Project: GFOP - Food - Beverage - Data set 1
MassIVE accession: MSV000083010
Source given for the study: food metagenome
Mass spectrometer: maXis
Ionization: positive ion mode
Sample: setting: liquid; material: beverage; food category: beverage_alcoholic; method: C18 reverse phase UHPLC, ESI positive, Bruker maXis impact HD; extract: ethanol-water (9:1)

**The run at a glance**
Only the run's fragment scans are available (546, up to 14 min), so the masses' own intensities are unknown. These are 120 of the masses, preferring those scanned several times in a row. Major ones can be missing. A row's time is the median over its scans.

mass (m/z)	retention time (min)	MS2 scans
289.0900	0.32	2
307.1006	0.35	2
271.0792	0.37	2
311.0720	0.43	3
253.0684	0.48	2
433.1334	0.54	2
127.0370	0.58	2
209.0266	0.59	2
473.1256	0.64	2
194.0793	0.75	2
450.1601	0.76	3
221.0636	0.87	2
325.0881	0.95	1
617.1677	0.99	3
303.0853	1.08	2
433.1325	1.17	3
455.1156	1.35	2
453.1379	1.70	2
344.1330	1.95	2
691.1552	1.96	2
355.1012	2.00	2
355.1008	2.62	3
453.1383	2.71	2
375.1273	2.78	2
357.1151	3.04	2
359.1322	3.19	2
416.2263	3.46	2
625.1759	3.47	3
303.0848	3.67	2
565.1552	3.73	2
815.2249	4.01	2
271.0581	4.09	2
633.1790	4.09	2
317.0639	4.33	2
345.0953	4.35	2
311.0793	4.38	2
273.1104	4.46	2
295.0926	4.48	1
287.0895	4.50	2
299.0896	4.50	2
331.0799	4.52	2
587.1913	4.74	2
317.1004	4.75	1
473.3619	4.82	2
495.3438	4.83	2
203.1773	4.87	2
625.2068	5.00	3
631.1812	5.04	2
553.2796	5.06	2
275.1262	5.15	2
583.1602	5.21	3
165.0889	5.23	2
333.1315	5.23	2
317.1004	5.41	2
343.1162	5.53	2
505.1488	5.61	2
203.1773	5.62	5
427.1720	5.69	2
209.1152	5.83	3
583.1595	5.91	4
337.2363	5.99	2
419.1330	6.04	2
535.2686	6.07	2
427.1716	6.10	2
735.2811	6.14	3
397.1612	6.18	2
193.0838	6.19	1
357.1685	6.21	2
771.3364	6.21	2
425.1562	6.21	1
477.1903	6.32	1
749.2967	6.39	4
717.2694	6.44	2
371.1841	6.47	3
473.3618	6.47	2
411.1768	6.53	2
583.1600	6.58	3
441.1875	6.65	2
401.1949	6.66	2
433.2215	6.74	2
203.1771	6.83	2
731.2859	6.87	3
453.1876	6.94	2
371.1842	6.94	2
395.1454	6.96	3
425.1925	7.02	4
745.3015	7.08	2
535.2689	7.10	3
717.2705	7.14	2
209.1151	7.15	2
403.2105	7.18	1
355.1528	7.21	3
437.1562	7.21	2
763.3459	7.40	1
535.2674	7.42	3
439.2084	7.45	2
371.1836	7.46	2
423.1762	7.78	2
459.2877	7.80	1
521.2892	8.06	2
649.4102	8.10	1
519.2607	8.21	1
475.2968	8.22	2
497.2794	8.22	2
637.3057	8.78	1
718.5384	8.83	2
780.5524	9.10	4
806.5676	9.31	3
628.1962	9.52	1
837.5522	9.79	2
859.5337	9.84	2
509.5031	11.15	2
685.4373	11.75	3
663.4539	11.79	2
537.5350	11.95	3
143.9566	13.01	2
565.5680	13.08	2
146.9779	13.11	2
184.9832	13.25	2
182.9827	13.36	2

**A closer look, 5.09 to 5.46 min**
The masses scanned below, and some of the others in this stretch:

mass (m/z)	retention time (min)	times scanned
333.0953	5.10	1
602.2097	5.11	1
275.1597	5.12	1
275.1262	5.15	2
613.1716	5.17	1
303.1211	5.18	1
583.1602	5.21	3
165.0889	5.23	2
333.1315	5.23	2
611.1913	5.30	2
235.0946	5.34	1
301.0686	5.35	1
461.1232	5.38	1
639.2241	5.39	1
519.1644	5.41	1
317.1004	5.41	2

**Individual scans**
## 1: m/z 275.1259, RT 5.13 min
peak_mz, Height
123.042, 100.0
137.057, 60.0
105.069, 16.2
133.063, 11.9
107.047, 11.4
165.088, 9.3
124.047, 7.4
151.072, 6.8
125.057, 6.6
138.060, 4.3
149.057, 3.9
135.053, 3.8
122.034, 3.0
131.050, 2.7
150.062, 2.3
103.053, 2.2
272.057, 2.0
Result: Likely formula C16H18O4 ([M+H]+, ion C16H19O4+). Class: Linear 1,3-diarylpropanoids.
Annotated peaks: 165.088 = C10H13O2+; 137.057 = C8H9O2+; 133.063 = C9H9O+; 125.057 = C7H9O2+; 123.042 = C7H7O2+; 107.047 = C7H7O+; 105.069 = C8H9+
Structure candidates for C16H18O4 [M+H]+, most likely first: COc1cc(O)ccc1CCCc1ccc(O)c(O)c1 (in silico): 0.14; not listed: 0.86

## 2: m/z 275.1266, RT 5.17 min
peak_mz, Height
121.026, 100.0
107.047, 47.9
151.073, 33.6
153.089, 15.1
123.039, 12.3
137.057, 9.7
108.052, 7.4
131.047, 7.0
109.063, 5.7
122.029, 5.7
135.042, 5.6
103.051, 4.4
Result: Likely formula C16H18O4 ([M+H]+, ion C16H19O4+).
Annotated peaks: 153.089 = C9H13O2+; 151.073 = C9H11O2+; 137.057 = C8H9O2+; 135.042 = C8H7O2+; 131.047 = C9H7O+; 121.026 = C7H5O2+; 109.063 = C7H9O+; 107.047 = C7H7O+

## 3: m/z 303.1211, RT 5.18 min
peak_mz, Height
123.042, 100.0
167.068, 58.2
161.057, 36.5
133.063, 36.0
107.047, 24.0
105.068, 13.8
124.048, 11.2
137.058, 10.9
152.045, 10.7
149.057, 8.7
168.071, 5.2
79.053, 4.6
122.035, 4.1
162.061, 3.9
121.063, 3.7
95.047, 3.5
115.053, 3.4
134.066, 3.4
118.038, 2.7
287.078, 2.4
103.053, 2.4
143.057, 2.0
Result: Likely formula C17H18O5 ([M+H]+, ion C17H19O5+). Class: Isoflavonoids.
Annotated peaks: 167.068 = C9H11O3+; 161.057 = C10H9O2+; 137.058 = C8H9O2+; 133.063 = C9H9O+; 123.042 = C7H7O2+; 107.047 = C7H7O+; 105.068 = C8H9+; 79.053 = C6H7+
Structure candidates for C17H18O5 [M+H]+, most likely first: COc1ccc(C2COc3cc(O)ccc3C2)c(OC)c1O: 0.35; 3-(2-Hydroxy-3,4-dimethoxyphenyl)-7-chromanol, COc1ccc(C2COc3cc(O)ccc3C2)c(O)c1OC: 0.14; Sphaerosin, COc1c(O)ccc(C2COc3cc(O)ccc3C2)c1OC: 0.07; COc1cc(C2COc3cc(O)ccc3C2)cc(O)c1OC: 0.05; COc1cc(OC)c(C2COc3cc(O)ccc3C2)cc1O (in silico): 0.03; not listed: 0.36

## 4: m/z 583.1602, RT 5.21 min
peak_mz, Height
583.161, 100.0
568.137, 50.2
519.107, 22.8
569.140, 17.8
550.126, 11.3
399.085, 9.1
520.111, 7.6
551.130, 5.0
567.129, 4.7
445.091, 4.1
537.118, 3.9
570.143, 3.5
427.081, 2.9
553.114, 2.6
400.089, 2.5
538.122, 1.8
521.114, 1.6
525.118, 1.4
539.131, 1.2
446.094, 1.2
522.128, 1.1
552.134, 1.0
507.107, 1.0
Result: Candidate ion formulas, none certain: C26H31O15+ 0.18; C24H32NaO15+ 0.17. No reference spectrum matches.

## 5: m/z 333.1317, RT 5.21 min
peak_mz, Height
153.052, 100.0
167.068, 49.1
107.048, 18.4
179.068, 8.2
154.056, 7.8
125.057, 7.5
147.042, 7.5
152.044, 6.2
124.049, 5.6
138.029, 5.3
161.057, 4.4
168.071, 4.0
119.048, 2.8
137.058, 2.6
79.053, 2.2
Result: Likely formula C18H20O6 ([M+H]+, ion C18H21O6+). Class: Isoflavonoids.
Annotated peaks: 179.068 = C10H11O3+; 167.068 = C9H11O3+; 161.057 = C10H9O2+; 153.052 = C8H9O3+; 147.042 = C9H7O2+; 107.048 = C7H7O+
Structure candidates for C18H20O6 [M+H]+, most likely first: Duartin (-), COc1ccc(C2COc3c(ccc(O)c3OC)C2)c(OC)c1O: 0.34; COc1ccc2c(c1OC)OCC(c1ccc(O)c(O)c1OC)C2: 0.04; not listed: 0.62

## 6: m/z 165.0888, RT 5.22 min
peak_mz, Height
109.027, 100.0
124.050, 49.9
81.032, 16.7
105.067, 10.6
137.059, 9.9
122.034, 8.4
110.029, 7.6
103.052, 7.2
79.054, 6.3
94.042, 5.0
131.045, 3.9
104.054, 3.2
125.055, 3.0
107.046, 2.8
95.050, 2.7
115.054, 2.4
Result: Composition C10H13O2+; not identified further. Class: Phenols.
Annotated peaks: 137.059 = C8H9O2+ (loss of C2H4); 109.027 = C6H5O2+ (loss of C4H8); 105.067 = C8H9+ (loss of C2H4O2); 103.052 = C8H7+ (loss of C2H6O2); 81.032 = C5H5O+ (loss of C5H8O); 79.054 = C6H7+ (loss of C4H6O2)

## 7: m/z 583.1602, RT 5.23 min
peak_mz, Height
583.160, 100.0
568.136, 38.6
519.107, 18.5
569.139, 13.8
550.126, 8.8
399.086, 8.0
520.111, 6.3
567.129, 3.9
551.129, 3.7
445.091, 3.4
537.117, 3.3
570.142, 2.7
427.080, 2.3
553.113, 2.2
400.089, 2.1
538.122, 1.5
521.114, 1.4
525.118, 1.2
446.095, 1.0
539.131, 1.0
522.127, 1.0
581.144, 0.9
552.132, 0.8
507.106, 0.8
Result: Candidate ion formulas, none certain: C26H31O15+ 0.27. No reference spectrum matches.

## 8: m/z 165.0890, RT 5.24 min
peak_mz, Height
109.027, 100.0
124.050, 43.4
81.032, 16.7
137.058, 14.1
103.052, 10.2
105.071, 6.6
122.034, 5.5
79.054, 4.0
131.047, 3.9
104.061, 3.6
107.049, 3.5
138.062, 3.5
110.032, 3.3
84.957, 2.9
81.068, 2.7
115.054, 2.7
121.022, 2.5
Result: Composition C10H13O2+; not identified further. Class: Phenols.
Annotated peaks: 137.058 = C8H9O2+ (loss of C2H4); 109.027 = C6H5O2+ (loss of C4H8); 103.052 = C8H7+ (loss of C2H6O2); 81.032 = C5H5O+ (loss of C5H8O); 79.054 = C6H7+ (loss of C4H6O2)

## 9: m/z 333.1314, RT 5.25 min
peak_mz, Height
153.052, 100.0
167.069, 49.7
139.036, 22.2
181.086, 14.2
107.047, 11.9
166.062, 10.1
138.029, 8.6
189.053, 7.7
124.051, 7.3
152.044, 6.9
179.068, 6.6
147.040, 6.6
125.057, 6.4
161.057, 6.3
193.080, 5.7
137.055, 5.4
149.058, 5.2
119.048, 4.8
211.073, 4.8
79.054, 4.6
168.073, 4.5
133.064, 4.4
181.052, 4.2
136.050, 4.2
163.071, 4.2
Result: Likely formula C18H20O6 ([M+H]+, ion C18H21O6+). Class: Isoflavonoids.
Annotated peaks: 211.073 = C14H11O2+; 189.053 = C11H9O3+; 179.068 = C10H11O3+; 167.069 = C9H11O3+; 161.057 = C10H9O2+; 153.052 = C8H9O3+; 149.058 = C9H9O2+; 133.064 = C9H9O+; 119.048 = C8H7O+; 107.047 = C7H7O+; 79.054 = C6H7+
Structure candidates for C18H20O6 [M+H]+, most likely first: Duartin (-), COc1ccc(C2COc3c(ccc(O)c3OC)C2)c(OC)c1O: 0.33; COc1ccc2c(c1OC)OCC(c1ccc(O)c(O)c1OC)C2: 0.04; not listed: 0.63

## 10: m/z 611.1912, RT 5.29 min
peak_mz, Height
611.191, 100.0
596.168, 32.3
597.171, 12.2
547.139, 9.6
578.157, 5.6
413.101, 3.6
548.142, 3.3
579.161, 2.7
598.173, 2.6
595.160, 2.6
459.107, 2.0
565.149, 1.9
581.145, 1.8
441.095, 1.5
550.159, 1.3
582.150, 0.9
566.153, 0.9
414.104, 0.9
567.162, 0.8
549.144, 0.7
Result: Ion formula probably C28H35O15+. A better scan would help confirm this.
Annotated peaks: 611.191 = precursor; 595.160 = C27H31O15+ (loss of CH4); 581.145 = C26H29O15+ (loss of C2H6); 565.149 = C26H29O14+ (loss of C2H6O); 547.139 = C26H27O13+; 459.107 = C19H23O13+; 441.095 = C19H21O12+; 413.101 = C18H21O11+
Structure candidates for C28H34O15 [M+H]+, most likely first: Hesperidin, COc1ccc(C2CC(=O)c3c(O)cc(OC4OC(COC5OC(C)C(O)C(O)C5O)C(O)C(O)C4O)cc3O2)cc1O: 0.28; Neohesperidin, COc1ccc(C2CC(=O)c3c(O)cc(OC4OC(CO)C(O)C(O)C4OC4OC(C)C(O)C(O)C4O)cc3O2)cc1O: 0.08; not listed: 0.64

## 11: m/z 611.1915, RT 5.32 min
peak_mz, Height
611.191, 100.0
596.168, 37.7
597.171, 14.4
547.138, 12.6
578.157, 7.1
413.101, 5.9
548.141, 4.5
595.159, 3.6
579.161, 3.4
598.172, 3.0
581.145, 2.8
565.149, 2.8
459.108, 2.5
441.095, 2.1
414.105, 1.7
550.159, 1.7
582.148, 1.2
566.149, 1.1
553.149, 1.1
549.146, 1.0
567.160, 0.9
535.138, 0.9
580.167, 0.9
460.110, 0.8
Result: Tentatively Neohesperidin, COc1ccc(C2CC(=O)c3c(O)cc(OC4OC(CO)C(O)C(O)C4OC4OC(C)C(O)C(O)C4O)cc3O2)cc1O or a related isomer (C28H34O15, [M+H]+). A better scan would help confirm this.
Annotated peaks: 611.191 = precursor; 595.159 = C27H31O15+ (loss of CH4); 581.145 = C26H29O15+ (loss of C2H6); 565.149 = C26H29O14+ (loss of C2H6O); 547.138 = C26H27O13+; 459.108 = C19H23O13+; 441.095 = C19H21O12+; 413.101 = C18H21O11+

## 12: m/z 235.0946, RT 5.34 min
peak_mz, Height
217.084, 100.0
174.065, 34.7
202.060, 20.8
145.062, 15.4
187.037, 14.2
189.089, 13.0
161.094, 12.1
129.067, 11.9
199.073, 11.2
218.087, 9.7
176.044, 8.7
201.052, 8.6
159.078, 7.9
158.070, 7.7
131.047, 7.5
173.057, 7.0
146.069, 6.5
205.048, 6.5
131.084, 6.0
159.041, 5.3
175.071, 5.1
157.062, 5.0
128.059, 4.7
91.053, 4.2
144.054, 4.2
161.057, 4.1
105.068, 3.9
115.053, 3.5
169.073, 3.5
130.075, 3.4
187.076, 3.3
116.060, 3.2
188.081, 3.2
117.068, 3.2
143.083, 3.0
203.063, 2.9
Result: Likely formula C13H14O4 ([M+H]+, ion C13H15O4+).
Annotated peaks: 217.084 = C13H13O3+ (loss of H2O); 205.048 = C11H9O4+ (loss of C2H6); 201.052 = C12H9O3+; 199.073 = C13H11O2+ (loss of 2 H2O); 189.089 = C12H13O2+ (loss of CH2O2); 187.037 = C11H7O3+; 173.057 = C11H9O2+ (loss of C2H6O2); 161.094 = C11H13O+ (loss of C2H2O3); 161.057 = C10H9O2+ (loss of C3H6O2); 159.078 = C11H11O+ (loss of C2H4O3); 159.041 = C10H7O2+ (loss of C3H8O2); 157.062 = C11H9O+ (loss of C2H6O3); 145.062 = C10H9O+ (loss of C3H6O3); 131.084 = C10H11+; 131.047 = C9H7O+; 129.067 = C10H9+; 91.053 = C7H7+

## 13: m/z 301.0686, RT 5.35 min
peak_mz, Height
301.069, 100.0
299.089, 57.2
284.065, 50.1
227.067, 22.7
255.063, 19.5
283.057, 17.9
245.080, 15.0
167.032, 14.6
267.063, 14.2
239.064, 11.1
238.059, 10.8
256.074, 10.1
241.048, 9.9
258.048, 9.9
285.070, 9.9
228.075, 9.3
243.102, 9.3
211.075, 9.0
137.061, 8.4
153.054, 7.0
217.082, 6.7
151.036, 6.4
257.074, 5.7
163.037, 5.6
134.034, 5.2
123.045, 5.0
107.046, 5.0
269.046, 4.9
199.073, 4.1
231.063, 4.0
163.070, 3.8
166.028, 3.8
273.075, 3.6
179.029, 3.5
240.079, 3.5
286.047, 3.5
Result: Composition C16H13O6+; not identified further. Class: Isoflavonoids.
Annotated peaks: 301.069 = precursor; 283.057 = C16H11O5+ (loss of H2O); 273.075 = C15H13O5+ (loss of CO); 255.063 = C15H11O4+ (loss of CH2O2); 245.080 = C14H13O4+ (loss of C2O2); 241.048 = C14H9O4+ (loss of C2H4O2); 231.063 = C13H11O4+ (loss of C3H2O2); 227.067 = C14H11O3+ (loss of C2H2O3); 217.082 = C13H13O3+ (loss of C3O3); 211.075 = C14H11O2+ (loss of C2H2O4); 199.073 = C13H11O2+; 167.032 = C8H7O4+; 163.037 = C9H7O3+; 153.054 = C8H9O3+; 107.046 = C7H7O+

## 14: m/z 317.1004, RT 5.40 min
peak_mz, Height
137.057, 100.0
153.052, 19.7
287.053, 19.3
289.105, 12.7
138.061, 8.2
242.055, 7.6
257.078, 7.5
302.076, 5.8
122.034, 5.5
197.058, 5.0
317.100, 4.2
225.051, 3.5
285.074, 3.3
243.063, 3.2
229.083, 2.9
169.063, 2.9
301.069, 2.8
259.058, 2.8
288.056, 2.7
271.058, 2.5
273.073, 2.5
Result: Composition C17H17O6+; not identified further.
Annotated peaks: 317.100 = precursor; 289.105 = C16H17O5+ (loss of CO); 287.053 = C15H11O6+ (loss of C2H6); 257.078 = C15H13O4+ (loss of C2H4O2); 197.058 = C13H9O2+; 153.052 = C8H9O3+; 137.057 = C8H9O2+

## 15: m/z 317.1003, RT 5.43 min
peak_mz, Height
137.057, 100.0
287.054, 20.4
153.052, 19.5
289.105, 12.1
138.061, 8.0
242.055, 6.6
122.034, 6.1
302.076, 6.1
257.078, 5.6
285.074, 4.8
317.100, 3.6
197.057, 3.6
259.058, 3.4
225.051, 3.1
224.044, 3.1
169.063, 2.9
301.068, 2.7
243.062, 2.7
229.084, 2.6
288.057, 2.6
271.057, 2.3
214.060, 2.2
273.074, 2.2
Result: Composition C17H17O6+; not identified further.
Annotated peaks: 317.100 = precursor; 289.105 = C16H17O5+ (loss of CO); 287.054 = C15H11O6+ (loss of C2H6); 285.074 = C16H13O5+ (loss of CH4O); 257.078 = C15H13O4+ (loss of C2H4O2); 153.052 = C8H9O3+; 137.057 = C8H9O2+

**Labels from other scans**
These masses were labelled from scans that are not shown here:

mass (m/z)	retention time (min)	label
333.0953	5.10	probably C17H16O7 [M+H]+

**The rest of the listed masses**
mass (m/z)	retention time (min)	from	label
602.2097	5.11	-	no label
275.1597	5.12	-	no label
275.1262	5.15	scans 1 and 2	probably C16H18O4 [M+H]+
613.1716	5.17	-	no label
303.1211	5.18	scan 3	probably C17H18O5 [M+H]+
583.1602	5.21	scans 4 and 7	no label
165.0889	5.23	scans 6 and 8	C10H13O2+
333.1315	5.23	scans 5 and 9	probably C18H20O6 [M+H]+
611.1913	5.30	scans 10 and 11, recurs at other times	tentatively Neohesperidin or an isomer, C28H34O15 [M+H]+ (perhaps background, or a peak's tail)
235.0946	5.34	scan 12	probably C13H14O4 [M+H]+
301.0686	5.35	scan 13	C16H13O6+
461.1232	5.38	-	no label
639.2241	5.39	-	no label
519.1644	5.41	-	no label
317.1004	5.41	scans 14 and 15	C17H17O6+